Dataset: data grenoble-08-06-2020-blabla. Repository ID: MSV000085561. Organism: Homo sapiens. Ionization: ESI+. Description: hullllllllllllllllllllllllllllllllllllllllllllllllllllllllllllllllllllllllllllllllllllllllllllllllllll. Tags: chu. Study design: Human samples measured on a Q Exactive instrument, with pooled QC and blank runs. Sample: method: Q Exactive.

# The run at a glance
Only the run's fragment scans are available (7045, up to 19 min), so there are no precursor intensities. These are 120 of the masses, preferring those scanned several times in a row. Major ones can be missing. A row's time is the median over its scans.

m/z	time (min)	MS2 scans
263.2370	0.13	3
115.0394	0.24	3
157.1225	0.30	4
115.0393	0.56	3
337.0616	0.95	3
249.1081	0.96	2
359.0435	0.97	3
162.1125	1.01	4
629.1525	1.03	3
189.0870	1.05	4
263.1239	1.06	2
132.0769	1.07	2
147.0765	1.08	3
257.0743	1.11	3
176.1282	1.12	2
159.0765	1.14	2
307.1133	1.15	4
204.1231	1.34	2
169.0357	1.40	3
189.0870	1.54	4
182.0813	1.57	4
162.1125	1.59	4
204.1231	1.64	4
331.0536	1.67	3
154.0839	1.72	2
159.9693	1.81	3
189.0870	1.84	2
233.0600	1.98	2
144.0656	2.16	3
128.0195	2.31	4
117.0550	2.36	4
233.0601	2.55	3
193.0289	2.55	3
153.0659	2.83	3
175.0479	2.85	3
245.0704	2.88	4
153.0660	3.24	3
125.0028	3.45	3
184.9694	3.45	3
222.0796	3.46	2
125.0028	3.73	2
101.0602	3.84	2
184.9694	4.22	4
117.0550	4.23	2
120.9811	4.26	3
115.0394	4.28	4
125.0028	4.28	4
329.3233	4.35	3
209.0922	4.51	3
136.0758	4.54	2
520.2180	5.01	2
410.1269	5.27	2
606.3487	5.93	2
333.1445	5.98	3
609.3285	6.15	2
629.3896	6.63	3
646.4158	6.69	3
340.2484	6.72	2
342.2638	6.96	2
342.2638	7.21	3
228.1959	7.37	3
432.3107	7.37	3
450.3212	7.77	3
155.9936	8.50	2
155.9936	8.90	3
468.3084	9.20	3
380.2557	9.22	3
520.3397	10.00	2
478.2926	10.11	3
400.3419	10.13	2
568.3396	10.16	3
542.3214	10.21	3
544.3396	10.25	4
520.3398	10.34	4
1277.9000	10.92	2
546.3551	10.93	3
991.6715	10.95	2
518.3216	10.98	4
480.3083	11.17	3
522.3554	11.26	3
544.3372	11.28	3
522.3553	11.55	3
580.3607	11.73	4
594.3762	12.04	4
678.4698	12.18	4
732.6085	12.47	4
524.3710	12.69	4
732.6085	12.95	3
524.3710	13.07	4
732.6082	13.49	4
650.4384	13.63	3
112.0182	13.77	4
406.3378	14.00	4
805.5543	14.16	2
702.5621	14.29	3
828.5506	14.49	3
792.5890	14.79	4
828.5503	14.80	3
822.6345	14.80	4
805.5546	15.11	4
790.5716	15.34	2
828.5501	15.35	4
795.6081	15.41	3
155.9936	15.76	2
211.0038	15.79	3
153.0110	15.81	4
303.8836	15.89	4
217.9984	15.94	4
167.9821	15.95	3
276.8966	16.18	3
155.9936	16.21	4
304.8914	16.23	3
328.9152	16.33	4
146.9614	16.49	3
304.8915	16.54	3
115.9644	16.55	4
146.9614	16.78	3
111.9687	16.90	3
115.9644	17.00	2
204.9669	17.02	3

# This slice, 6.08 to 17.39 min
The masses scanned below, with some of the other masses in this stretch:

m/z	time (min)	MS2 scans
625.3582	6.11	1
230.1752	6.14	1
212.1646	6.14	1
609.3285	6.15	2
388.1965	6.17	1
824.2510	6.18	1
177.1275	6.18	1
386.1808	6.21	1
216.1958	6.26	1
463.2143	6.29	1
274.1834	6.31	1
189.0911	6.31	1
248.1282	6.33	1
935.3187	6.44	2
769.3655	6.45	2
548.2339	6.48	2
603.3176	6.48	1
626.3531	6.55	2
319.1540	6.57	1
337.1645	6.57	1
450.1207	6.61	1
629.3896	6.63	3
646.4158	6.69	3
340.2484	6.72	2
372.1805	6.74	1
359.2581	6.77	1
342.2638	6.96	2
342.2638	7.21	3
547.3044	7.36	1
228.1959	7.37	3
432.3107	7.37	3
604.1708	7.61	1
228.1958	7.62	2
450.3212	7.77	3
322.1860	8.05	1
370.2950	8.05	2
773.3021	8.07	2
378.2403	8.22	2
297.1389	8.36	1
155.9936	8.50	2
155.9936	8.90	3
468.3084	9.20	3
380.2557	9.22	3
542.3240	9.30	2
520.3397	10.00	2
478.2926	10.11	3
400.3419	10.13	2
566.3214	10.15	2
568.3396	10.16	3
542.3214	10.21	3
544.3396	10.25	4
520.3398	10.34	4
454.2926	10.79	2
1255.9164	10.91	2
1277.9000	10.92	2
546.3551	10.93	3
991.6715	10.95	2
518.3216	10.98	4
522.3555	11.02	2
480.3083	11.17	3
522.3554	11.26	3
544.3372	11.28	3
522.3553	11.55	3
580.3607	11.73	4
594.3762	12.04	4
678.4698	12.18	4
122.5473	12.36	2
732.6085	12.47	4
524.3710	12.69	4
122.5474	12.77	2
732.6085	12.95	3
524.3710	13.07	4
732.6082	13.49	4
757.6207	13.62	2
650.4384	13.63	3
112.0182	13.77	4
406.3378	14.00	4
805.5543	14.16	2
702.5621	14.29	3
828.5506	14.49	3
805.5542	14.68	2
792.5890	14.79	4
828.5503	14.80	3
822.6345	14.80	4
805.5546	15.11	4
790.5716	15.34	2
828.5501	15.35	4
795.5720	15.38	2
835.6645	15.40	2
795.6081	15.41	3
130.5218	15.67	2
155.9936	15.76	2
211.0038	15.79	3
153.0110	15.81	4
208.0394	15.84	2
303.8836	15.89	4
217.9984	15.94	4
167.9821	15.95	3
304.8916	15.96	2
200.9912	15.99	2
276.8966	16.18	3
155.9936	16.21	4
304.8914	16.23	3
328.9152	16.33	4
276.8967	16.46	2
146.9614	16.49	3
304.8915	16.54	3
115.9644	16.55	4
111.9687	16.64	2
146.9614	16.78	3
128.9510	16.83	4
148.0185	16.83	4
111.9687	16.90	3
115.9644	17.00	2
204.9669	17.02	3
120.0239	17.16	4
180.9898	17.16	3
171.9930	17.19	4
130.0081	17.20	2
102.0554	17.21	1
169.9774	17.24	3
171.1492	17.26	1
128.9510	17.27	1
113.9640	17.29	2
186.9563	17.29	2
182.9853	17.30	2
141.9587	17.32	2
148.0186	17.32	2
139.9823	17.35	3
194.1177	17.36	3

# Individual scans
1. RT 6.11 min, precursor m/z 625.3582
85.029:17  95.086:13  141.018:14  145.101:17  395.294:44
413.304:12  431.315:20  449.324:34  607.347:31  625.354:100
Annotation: Small ions: 145.101 C11H13+, 95.086 C7H11+, 85.029 C4H5O2+. No formula scored well. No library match.

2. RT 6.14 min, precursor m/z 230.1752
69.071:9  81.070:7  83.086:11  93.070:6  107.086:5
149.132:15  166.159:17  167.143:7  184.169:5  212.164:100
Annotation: Ion C12H24NO3+, likely [M+H]+ of C12H23NO3; structure open. Likely class: Fatty Acyls.
Peak formulas, by exact mass: 69.071: C5H9+ (C7H15NO3 lost); 81.070: C6H9+ (C6H15NO3 lost); 83.086: C6H11+ (C6H13NO3 lost); 93.070: C7H9+; 107.086: C8H11+; 149.132: C11H17+; 166.159: C11H20N+ (CH2O2 + H2O lost); 167.143: C11H19O+ (CH5NO2 lost); 184.169: C11H22NO+ (CH2O2 lost); 212.164: C12H22NO2+ (H2O lost)
Chance of each structure for C12H23NO3 [M+H]+: 12-amino-12-oxododecanoic acid, NC(=O)CCCCCCCCCCC(=O)O (in silico), p=0.21; something else, p=0.79

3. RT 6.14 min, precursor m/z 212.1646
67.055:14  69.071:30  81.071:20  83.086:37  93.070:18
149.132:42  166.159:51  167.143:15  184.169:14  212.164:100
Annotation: Appears at about the same time as scan 2, and the two masses fit one molecule, C12H23NO3, as [M+H]+ there and [M+H-H2O]+ here. So this ion is probably C12H22NO2+.
Peak formulas, by exact mass: 67.055: C5H7+ (C7H15NO2 lost); 69.071: C5H9+ (C7H13NO2 lost); 81.071: C6H9+ (C6H13NO2 lost); 83.086: C6H11+ (C6H11NO2 lost); 93.070: C7H9+ (C5H13NO2 lost); 149.132: C11H17+ (CH5NO2 lost); 166.159: C11H20N+ (CH2O2 lost); 167.143: C11H19O+ (CH3NO lost); 212.164: precursor
Chance of each structure: azacyclotridecane-2,13-dione, O=C1CCCCCCCCCCC(=O)N1 as [M+H]+, p=0.16; 12-amino-12-oxododecanoic acid, NC(=O)CCCCCCCCCCC(=O)O as [M+H-H2O]+ (in silico), p=0.09; something else, p=0.75

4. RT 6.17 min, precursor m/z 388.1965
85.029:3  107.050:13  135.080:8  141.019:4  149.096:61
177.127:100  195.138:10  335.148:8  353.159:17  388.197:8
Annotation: Ion C18H30NO8+, likely [M+NH4]+ of C18H26O8; structure open.
Peak formulas, by exact mass: 107.050: C7H7O+; 135.080: C9H11O+; 149.096: C10H13O+; 177.127: C12H17O+; 195.138: C12H19O2+ (C6H11NO6 lost); 388.197: precursor

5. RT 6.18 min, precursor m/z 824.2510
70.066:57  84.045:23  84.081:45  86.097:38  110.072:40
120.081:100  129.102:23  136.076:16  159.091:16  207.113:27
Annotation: Small ions: 129.102 C6H13N2O+, 120.081 C8H10N+, 110.072 C5H8N3+, 86.097 C5H12N+, 84.081 C5H10N+, 84.045 C4H6NO+, 70.066 C4H8N+. Often a marker: 120.081 (phenylalanine immonium), 110.072 (histidine immonium), 86.097 (leucine or isoleucine immonium); isomers are possible. No formula scored well. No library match.

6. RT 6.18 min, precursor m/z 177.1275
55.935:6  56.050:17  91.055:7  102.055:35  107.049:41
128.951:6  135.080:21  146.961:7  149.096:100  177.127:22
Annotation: Composition C12H17O+; not identified further.
Peak formulas, by exact mass: 91.055: C7H7+ (C5H10O lost); 107.049: C7H7O+ (C5H10 lost); 135.080: C9H11O+ (C3H6 lost); 149.096: C10H13O+ (C2H4 lost); 177.127: precursor

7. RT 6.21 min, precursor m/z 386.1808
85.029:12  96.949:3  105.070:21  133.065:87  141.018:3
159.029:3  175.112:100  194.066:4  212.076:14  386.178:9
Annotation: Ion C18H28NO8+, likely [M+NH4]+ of C18H24O8; structure open.
Peak formulas, by exact mass: 85.029: C4H5O2+; 105.070: C8H9+; 133.065: C9H9O+; 175.112: C12H15O+; 194.066: C6H12NO6+ (C12H16O2 lost); 212.076: C6H14NO7+ (C12H14O lost); 386.178: precursor

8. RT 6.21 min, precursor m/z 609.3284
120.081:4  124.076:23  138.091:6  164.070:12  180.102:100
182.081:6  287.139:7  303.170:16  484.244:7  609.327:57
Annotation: Ion C33H45N4O7+, likely [M+H]+ of C33H44N4O7; structure open. Likely class: Tetrapyrroles and derivatives.
Peak formulas, by exact mass: 124.076: C7H10NO+; 138.091: C8H12NO+; 164.070: C9H10NO2+; 180.102: C10H14NO2+; 182.081: C9H12NO3+; 484.244: C26H34N3O6+ (C7H11NO lost); 609.327: precursor

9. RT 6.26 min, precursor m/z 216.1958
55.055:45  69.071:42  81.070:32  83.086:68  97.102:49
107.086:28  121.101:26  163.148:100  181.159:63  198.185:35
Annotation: Composition C12H26NO2+; not identified further. Likely class: Fatty Acyls.
Peak formulas, by exact mass: 55.055: C4H7+ (C8H19NO2 lost); 69.071: C5H9+ (C7H17NO2 lost); 81.070: C6H9+; 83.086: C6H11+ (C6H15NO2 lost); 97.102: C7H13+ (C5H13NO2 lost); 107.086: C8H11+; 121.101: C9H13+; 163.148: C12H19+ (2 H2O + NH3 lost); 181.159: C12H21O+ (H2O + NH3 lost); 198.185: C12H24NO+ (H2O lost)

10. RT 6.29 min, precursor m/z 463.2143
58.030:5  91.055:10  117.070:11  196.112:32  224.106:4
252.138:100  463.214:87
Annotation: Composition C28H32ClN2O2+; not identified further.

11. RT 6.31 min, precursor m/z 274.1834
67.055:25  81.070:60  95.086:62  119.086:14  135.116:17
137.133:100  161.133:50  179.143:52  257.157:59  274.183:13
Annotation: Composition C14H28NO2S+; not identified further.
Peak formulas, by exact mass: 67.055: C5H7+; 81.070: C6H9+ (C8H19NO2S lost); 95.086: C7H11+ (C7H17NO2S lost); 119.086: C9H11+; 135.116: C10H15+; 137.133: C10H17+ (C4H11NO2S lost); 161.133: C12H17+; 179.143: C12H19O+; 274.183: precursor

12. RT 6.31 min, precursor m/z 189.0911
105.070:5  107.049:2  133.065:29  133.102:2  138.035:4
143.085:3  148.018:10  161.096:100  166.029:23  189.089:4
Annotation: Composition C12H13O2+; not identified further.
Peak formulas, by exact mass: 105.070: C8H9+ (C4H4O2 lost); 133.065: C9H9O+ (C3H4O lost); 161.096: C11H13O+ (CO lost)

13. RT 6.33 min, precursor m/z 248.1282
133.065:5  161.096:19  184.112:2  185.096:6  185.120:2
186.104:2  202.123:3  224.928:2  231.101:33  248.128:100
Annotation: Composition C14H18NO3+; not identified further.
Peak formulas, by exact mass: 133.065: C9H9O+ (C5H9NO2 lost); 161.096: C11H13O+ (C3H5NO2 lost); 184.112: C13H14N+ (CH2O2 + H2O lost); 185.096: C13H13O+ (CH5NO2 lost); 202.123: C13H16NO+ (CH2O2 lost); 231.101: C14H15O3+ (NH3 lost); 248.128: precursor

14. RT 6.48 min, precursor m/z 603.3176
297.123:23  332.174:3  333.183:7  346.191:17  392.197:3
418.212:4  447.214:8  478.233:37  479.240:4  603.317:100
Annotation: No formula scored well. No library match.

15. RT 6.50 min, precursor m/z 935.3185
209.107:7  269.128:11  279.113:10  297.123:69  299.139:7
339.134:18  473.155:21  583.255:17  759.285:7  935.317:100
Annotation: Ion C45H51N4O18+, likely [M+H]+ of C45H50N4O18; structure open.

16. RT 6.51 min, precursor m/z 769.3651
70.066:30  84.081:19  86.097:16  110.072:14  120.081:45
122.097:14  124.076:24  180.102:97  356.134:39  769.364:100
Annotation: Small ions: 124.076 C7H10NO+, 122.097 C8H12N+, 120.081 C8H10N+, 110.072 C5H8N3+, 86.097 C5H12N+, 84.081 C5H10N+, 70.066 C4H8N+. Often a marker: 120.081 (phenylalanine immonium), 84.081 (lysine or pipecolate immonium), 70.066 (proline immonium); isomers are possible. No formula scored well. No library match.

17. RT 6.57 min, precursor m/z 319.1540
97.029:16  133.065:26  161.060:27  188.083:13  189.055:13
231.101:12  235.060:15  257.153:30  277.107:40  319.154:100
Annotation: Ion C18H23O5+, likely [M+H]+ of C18H22O5; structure open.
Peak formulas, by exact mass: 97.029: C5H5O2+; 133.065: C9H9O+ (C9H14O4 lost); 161.060: C10H9O2+ (C8H14O3 lost); 188.083: C12H12O2+•; 189.055: C11H9O3+ (C7H14O2 lost); 231.101: C14H15O3+ (C4H8O2 lost); 235.060: C12H11O5+ (C6H12 lost); 319.154: precursor

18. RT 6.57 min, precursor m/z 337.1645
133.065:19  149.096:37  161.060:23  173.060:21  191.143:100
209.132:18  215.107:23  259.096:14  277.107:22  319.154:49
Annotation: Ion C18H25O6+, likely [M+H]+ of C18H24O6; structure open.
Peak formulas, by exact mass: 133.065: C9H9O+; 149.096: C10H13O+ (C8H12O5 lost); 161.060: C10H9O2+ (C8H16O4 lost); 173.060: C11H9O2+ (C7H16O4 lost); 191.143: C13H19O+ (C5H6O5 lost); 209.132: C16H17+; 215.107: C14H15O2+ (C4H10O4 lost)

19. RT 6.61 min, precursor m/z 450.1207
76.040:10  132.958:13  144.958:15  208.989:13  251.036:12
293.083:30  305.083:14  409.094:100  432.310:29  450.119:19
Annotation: Small ions: 76.040 C2H6NO2+. No formula scored well. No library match.

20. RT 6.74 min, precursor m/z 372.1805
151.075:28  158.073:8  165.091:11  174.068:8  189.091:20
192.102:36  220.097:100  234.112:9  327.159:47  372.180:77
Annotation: Tentatively COc1ccc(CC2c3cc(OC)c(OC)cc3CCN2C=O)cc1OC (C21H25NO5, [M+H]+). Likely class: Isoquinolines and derivatives.
Peak formulas, by exact mass: 151.075: C9H11O2+; 165.091: C10H13O2+; 189.091: C12H13O2+ (C9H13NO3 lost); 192.102: C11H14NO2+ (C10H12O3 lost); 220.097: C12H14NO3+ (C9H12O2 lost); 372.180: precursor
Chance of each structure for C21H25NO5 [M+H]+: COc1ccc(CC2c3cc(OC)c(OC)cc3CCN2C=O)cc1OC, p=0.57; something else, p=0.43

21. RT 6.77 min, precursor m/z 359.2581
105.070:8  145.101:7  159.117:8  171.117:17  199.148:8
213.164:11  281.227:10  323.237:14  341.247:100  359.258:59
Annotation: [M+H-2H2O]+ of C23H38O5, probably Norcholic acid, CC(CC(=O)O)C1CCC2C3C(O)CC4CC(O)CCC4(C)C3CC(O)C12C.

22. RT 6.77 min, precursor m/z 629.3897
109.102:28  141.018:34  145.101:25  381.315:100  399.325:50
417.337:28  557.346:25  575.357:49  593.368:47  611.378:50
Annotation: Ion C33H57O11+, likely [M+H]+ of C33H56O11; structure open.

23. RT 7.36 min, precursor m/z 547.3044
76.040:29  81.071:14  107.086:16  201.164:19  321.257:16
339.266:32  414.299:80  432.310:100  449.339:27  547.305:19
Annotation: Tentatively CC(CCC(=O)NCC(=O)O)C1CCC2C3C(O)CC4CC(OS(=O)(=O)O)CCC4(C)C3CCC12C or a related isomer (C26H43NO8S, [M+NH4]+). Likely class: Steroids and steroid derivatives.
Peak formulas, by exact mass: 76.040: C2H6NO2+; 81.071: C6H9+; 107.086: C8H11+; 201.164: C15H21+; 339.266: C19H35N2O3+; 449.339: C26H45N2O4+ (H2O4S lost); 547.305: precursor
Chance of each structure for C26H43NO8S [M+NH4]+: CC(CCC(=O)NCC(=O)O)C1CCC2C3C(O)CC4CC(OS(=O)(=O)O)CCC4(C)C3CCC12C, p=0.20; glycodeoxycholic acid 3-sulfate, CC(CCC(=O)NCC(=O)O)C1CCC2C3CCC4CC(OS(=O)(=O)O)CCC4(C)C3CC(O)C12C, p=0.05; glycochenodeoxycholic acid 7-sulfate, CC(CCC(=O)NCC(=O)O)C1CCC2C3C(OS(=O)(=O)O)CC4CC(O)CCC4(C)C3CCC12C, p=0.03; something else, p=0.72

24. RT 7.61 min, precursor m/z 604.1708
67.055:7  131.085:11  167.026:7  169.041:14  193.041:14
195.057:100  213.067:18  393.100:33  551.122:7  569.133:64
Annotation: Small ions: 131.085 C10H11+, 67.055 C5H7+. No formula scored well. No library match.

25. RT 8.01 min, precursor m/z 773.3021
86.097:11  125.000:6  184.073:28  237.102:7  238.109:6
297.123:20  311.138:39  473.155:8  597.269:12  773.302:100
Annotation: Small ions: 86.097 C5H12N+. No formula scored well. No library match.

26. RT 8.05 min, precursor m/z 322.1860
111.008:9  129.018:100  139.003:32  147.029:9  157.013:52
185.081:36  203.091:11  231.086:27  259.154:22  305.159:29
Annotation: Tentatively 1,3-Dibutyl citrate, CCCCOC(=O)CC(O)(CC(=O)OCCCC)C(=O)O or a related isomer (C14H24O7, [M+NH4]+). Likely class: Carboxylic acids and derivatives.
Peak formulas, by exact mass: 111.008: C5H3O3+; 129.018: C5H5O4+; 147.029: C5H7O5+ (C9H21NO2 lost); 157.013: C6H5O5+; 203.091: C9H15O5+ (C5H13NO2 lost)
Chance of each structure for C14H24O7 [M+NH4]+: 1,3-Dibutyl citrate, CCCCOC(=O)CC(O)(CC(=O)OCCCC)C(=O)O, p=0.28; 5-butoxy-3-butoxycarbonyl-3-hydroxy-5-oxopentanoic acid, CCCCOC(=O)CC(O)(CC(=O)O)C(=O)OCCCC, p=0.09; something else, p=0.63

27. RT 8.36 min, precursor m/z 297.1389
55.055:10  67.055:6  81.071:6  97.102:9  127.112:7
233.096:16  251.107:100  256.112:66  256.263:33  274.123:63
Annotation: Small ions: 97.102 C7H13+, 81.071 C6H9+, 67.055 C5H7+. No formula scored well. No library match.

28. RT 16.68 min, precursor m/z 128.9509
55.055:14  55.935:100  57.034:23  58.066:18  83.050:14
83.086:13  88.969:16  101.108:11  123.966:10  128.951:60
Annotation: Reads as inorganic or metal-containing ion. This scan alone may not settle the call.

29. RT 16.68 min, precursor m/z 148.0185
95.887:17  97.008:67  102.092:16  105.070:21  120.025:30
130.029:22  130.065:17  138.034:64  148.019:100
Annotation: Reads as metal adduct ion.

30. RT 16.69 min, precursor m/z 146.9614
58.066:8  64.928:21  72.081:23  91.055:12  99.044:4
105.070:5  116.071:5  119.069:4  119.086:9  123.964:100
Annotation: Reads as inorganic or metal-containing ion. This scan alone may not settle the call.

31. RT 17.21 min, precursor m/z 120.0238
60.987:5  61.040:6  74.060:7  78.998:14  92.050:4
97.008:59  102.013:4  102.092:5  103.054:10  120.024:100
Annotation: No formula scored well. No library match.

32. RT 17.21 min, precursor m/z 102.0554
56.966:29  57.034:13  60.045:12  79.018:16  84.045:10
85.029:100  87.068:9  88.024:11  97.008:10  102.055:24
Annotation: Ion C4H8NO2+, likely [M+H]+ of C4H7NO2; structure open.
Peak formulas, by exact mass: 57.034: C3H5O+ (CH3NO lost); 60.045: C2H6NO+ (C2H2O lost); 84.045: C4H6NO+ (H2O lost); 85.029: C4H5O2+ (NH3 lost); 102.055: precursor
Chance of each structure for C4H7NO2 [M+H]+: Acetoacetamide, CC(=O)CC(N)=O, p=0.17; something else, p=0.83

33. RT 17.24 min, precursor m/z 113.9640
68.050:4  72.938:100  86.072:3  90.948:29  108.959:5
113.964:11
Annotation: Likely iron adduct ion: FeC2H4NO+.

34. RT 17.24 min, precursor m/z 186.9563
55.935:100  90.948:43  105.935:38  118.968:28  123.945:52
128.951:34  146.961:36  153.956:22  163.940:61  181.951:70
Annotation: Reads as inorganic or metal-containing ion.

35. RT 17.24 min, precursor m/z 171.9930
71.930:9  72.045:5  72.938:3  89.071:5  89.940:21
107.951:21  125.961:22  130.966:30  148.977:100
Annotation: Reads as inorganic or metal-containing ion.

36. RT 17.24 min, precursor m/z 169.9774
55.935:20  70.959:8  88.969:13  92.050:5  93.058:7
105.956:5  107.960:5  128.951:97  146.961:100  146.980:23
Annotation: Reads as inorganic or metal-containing ion.

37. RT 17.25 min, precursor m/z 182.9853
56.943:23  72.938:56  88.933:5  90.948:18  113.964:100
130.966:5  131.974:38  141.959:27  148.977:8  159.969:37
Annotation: Reads as inorganic or metal-containing ion.

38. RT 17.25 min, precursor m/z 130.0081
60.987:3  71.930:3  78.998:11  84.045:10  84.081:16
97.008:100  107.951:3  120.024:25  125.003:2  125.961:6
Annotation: Likely aluminium adduct ion: AlC3H5NO3+.

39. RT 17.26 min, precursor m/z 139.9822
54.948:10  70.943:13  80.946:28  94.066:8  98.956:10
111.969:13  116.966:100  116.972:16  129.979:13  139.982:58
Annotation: Reads as inorganic or metal-containing ion.

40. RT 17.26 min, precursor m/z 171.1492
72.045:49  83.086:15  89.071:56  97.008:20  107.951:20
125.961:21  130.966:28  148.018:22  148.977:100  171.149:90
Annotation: Ion formula probably C9H19N2O+. Some main peaks are unassigned, so the spectrum may be mixed.

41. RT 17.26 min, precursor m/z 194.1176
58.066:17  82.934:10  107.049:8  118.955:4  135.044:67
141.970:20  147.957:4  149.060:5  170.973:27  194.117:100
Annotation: Composition C11H16NO2+; not identified further. This scan alone may not settle the call.
Peak formulas, by exact mass: 58.066: C3H8N+ (C8H8O2 lost); 107.049: C7H7O+ (C4H9NO lost); 135.044: C8H7O2+ (C3H9N lost); 149.060: C9H9O2+ (C2H7N lost); 194.117: precursor
Chance of each structure: 4-[2-(methylamino)propyl]benzoic acid, CNC(C)Cc1ccc(C(=O)O)cc1 as [M+H]+, p=0.05; 3,4-Methylenedioxy-N-methylamphetamine (MDMA), CNC(C)Cc1ccc2c(c1)OCO2 as [M+H]+, p=0.05; (4-carboxyphenyl)methyl-trimethylazanium, C[N+](C)(C)Cc1ccc(C(=O)O)cc1 as [M]+, p=0.05; something else, p=0.85

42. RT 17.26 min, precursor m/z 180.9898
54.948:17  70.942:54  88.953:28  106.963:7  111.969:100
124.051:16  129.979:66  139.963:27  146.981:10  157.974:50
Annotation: Reads as inorganic or metal-containing ion.

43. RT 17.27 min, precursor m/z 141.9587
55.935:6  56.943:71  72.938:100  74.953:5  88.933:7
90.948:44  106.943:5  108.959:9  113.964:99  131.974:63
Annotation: Reads as inorganic or metal-containing ion.

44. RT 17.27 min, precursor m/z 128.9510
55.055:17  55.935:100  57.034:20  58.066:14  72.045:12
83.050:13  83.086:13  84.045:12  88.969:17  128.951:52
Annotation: Ion formula probably C2H3Cl2O2+. This spectrum alone may not be enough to confirm it.

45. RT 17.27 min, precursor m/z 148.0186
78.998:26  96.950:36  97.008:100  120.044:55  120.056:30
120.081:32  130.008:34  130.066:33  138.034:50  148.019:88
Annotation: Precursor loses H2O to 130.008. No formula scored well. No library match.

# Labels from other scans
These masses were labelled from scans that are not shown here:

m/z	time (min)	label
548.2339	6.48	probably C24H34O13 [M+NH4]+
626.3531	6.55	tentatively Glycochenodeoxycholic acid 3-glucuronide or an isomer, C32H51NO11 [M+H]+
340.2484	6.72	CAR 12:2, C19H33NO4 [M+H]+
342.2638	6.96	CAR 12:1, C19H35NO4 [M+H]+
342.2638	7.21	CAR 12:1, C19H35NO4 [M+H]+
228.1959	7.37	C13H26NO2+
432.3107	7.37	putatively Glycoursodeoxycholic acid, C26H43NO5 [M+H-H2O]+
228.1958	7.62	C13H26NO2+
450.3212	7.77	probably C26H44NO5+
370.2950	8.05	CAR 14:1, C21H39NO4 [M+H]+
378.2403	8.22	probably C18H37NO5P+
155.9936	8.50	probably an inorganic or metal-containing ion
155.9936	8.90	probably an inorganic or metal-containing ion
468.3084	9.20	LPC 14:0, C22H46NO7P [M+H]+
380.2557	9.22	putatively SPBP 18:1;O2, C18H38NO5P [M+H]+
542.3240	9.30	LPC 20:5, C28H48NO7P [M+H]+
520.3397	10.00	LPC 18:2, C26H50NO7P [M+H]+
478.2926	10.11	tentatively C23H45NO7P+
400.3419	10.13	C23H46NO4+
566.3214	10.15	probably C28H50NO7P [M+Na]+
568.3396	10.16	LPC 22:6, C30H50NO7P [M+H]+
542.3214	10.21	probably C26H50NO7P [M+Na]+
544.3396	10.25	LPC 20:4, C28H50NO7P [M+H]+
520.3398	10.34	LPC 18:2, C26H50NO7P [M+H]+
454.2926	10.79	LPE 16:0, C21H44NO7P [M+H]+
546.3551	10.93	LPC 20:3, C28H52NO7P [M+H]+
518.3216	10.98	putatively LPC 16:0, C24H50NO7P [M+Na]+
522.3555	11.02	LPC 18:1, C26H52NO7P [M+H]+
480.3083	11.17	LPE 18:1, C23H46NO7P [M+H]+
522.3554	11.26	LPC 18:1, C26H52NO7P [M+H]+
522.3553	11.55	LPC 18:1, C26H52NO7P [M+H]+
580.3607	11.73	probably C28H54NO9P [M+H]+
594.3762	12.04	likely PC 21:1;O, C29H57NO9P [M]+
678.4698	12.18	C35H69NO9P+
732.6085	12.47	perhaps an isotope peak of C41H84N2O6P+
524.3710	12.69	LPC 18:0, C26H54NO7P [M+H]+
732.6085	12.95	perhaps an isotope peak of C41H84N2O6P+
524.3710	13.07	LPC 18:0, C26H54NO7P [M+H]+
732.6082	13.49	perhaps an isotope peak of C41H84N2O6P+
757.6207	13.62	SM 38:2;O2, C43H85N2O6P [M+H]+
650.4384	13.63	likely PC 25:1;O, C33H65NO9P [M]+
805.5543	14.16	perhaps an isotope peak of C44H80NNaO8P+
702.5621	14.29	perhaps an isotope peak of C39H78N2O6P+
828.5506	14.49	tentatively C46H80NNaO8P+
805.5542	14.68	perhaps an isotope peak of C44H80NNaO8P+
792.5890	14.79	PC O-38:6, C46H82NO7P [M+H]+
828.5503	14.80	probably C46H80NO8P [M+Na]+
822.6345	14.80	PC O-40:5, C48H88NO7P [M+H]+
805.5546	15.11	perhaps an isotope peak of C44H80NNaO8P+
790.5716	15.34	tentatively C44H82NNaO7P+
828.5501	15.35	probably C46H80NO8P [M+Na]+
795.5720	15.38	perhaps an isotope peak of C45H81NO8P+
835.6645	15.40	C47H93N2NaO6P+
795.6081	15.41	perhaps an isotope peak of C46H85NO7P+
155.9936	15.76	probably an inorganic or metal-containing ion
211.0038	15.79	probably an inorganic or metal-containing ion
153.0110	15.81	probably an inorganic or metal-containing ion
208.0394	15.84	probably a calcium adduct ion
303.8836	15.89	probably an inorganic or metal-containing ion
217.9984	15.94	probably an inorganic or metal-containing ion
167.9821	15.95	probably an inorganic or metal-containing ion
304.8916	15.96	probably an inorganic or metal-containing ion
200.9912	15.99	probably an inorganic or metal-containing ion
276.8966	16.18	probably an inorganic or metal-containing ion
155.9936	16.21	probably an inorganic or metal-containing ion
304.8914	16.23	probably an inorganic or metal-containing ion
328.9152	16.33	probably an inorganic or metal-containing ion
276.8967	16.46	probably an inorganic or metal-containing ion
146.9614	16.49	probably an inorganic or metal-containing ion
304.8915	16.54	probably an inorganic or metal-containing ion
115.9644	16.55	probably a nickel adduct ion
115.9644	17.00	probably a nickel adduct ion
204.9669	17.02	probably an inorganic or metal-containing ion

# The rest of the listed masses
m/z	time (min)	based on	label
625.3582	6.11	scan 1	unassigned
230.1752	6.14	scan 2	probably C12H23NO3 [M+H]+
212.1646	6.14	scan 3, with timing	probably [M+H-H2O]+ of the molecule that gives 230.1752 (C12H23NO3)
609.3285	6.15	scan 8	probably C33H44N4O7 [M+H]+
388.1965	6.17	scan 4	probably C18H26O8 [M+NH4]+
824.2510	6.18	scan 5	unassigned
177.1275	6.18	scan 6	C12H17O+
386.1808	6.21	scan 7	probably C18H24O8 [M+NH4]+
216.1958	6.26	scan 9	C12H26NO2+
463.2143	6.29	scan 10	probably C28H32ClN2O2+
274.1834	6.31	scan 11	C14H28NO2S+
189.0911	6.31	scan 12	C12H13O2+
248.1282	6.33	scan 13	C14H18NO3+
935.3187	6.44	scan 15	probably C45H50N4O18 [M+H]+
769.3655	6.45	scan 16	unassigned
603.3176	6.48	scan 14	unassigned
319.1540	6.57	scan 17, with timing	probably [M+H-H2O]+ of the molecule that gives 337.1645 (C18H24O6)
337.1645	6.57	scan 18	probably C18H24O6 [M+H]+
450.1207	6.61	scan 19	unassigned
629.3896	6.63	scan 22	probably C33H56O11 [M+H]+
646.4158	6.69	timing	probably [M+NH4]+ of the molecule that gives 629.3896 (C33H56O11)
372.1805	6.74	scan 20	tentatively COc1ccc(CC2c3cc(OC)c(OC)cc3CCN2C=O)cc1OC, C21H25NO5 [M+H]+
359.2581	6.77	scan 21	likely Norcholic acid, C23H38O5 [M+H-2H2O]+
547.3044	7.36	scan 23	tentatively CC(CCC(=O)NCC(=O)O)C1CCC2C3C(O)CC4CC(OS(=O)(=O)O)CCC4(C)C3CCC12C or an isomer, C26H43NO8S [M+NH4]+
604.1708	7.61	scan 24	unassigned
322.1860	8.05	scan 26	tentatively 1,3-Dibutyl citrate or an isomer, C14H24O7 [M+NH4]+, usually a lab contaminant
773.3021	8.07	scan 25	unassigned
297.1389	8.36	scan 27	unassigned
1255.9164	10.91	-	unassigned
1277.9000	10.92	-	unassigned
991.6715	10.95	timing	probably [2M+H]+ of the molecule that gives 518.3216 (putatively LPC 16:0)
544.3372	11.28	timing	probably [M+Na]+ of the molecule that gives 522.3554 (LPC 18:1)
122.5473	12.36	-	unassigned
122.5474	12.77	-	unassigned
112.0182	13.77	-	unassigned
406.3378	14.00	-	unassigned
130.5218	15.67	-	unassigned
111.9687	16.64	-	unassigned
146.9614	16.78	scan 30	probably an inorganic or metal-containing ion
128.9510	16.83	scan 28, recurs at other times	probably an inorganic or metal-containing ion (perhaps background, or a peak's tail)
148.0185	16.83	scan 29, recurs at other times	probably a metal adduct ion (perhaps background, or a peak's tail)
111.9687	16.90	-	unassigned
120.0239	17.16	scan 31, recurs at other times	unassigned (perhaps background, or a peak's tail)
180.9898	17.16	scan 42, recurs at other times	probably an inorganic or metal-containing ion (perhaps background, or a peak's tail)
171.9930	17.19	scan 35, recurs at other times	probably an inorganic or metal-containing ion (perhaps background, or a peak's tail)
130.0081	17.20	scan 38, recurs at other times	probably an aluminium adduct ion (perhaps background, or a peak's tail)
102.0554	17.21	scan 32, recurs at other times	probably C4H7NO2 [M+H]+ (perhaps background, or a peak's tail)
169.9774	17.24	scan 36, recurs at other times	probably an inorganic or metal-containing ion (perhaps background, or a peak's tail)
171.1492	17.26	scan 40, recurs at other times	tentatively C9H19N2O+ (the spectrum may be mixed) (perhaps background, or a peak's tail)
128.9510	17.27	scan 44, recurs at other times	tentatively C2H3Cl2O2+ (perhaps background, or a peak's tail)
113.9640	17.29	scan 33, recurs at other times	probably an iron adduct ion (perhaps background, or a peak's tail)
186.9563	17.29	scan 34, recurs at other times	probably an inorganic or metal-containing ion (perhaps background, or a peak's tail)
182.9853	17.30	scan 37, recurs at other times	probably an inorganic or metal-containing ion (perhaps background, or a peak's tail)
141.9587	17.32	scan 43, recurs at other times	probably an inorganic or metal-containing ion (perhaps background, or a peak's tail)
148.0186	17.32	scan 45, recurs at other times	unassigned (perhaps background, or a peak's tail)
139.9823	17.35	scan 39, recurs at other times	probably an inorganic or metal-containing ion (perhaps background, or a peak's tail)
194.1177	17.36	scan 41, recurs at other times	probably C11H16NO2+ (perhaps background, or a peak's tail)

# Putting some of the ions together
- At 6.14 min, 2 masses probably come from one molecule, C12H23NO3: 230.1752 [M+H]+ and 212.1646 [M+H-H2O]+.
- At 6.57 min, 2 masses probably come from one molecule, C18H24O6: 337.1645 [M+H]+ and 319.1540 [M+H-H2O]+.
- At 6.63 min, 2 masses probably come from one molecule, C33H56O11: 629.3896 [M+H]+ and 646.4158 [M+NH4]+.
- At 10.98 min, 2 masses probably come from one molecule, putatively LPC 16:0 (C24H50NO7P): 518.3216 [M+Na]+ and 991.6715 [2M+H]+.
- At 11.26 min, 2 masses probably come from one molecule, LPC 18:1 (C26H52NO7P): 522.3554 [M+H]+ and 544.3372 [M+Na]+.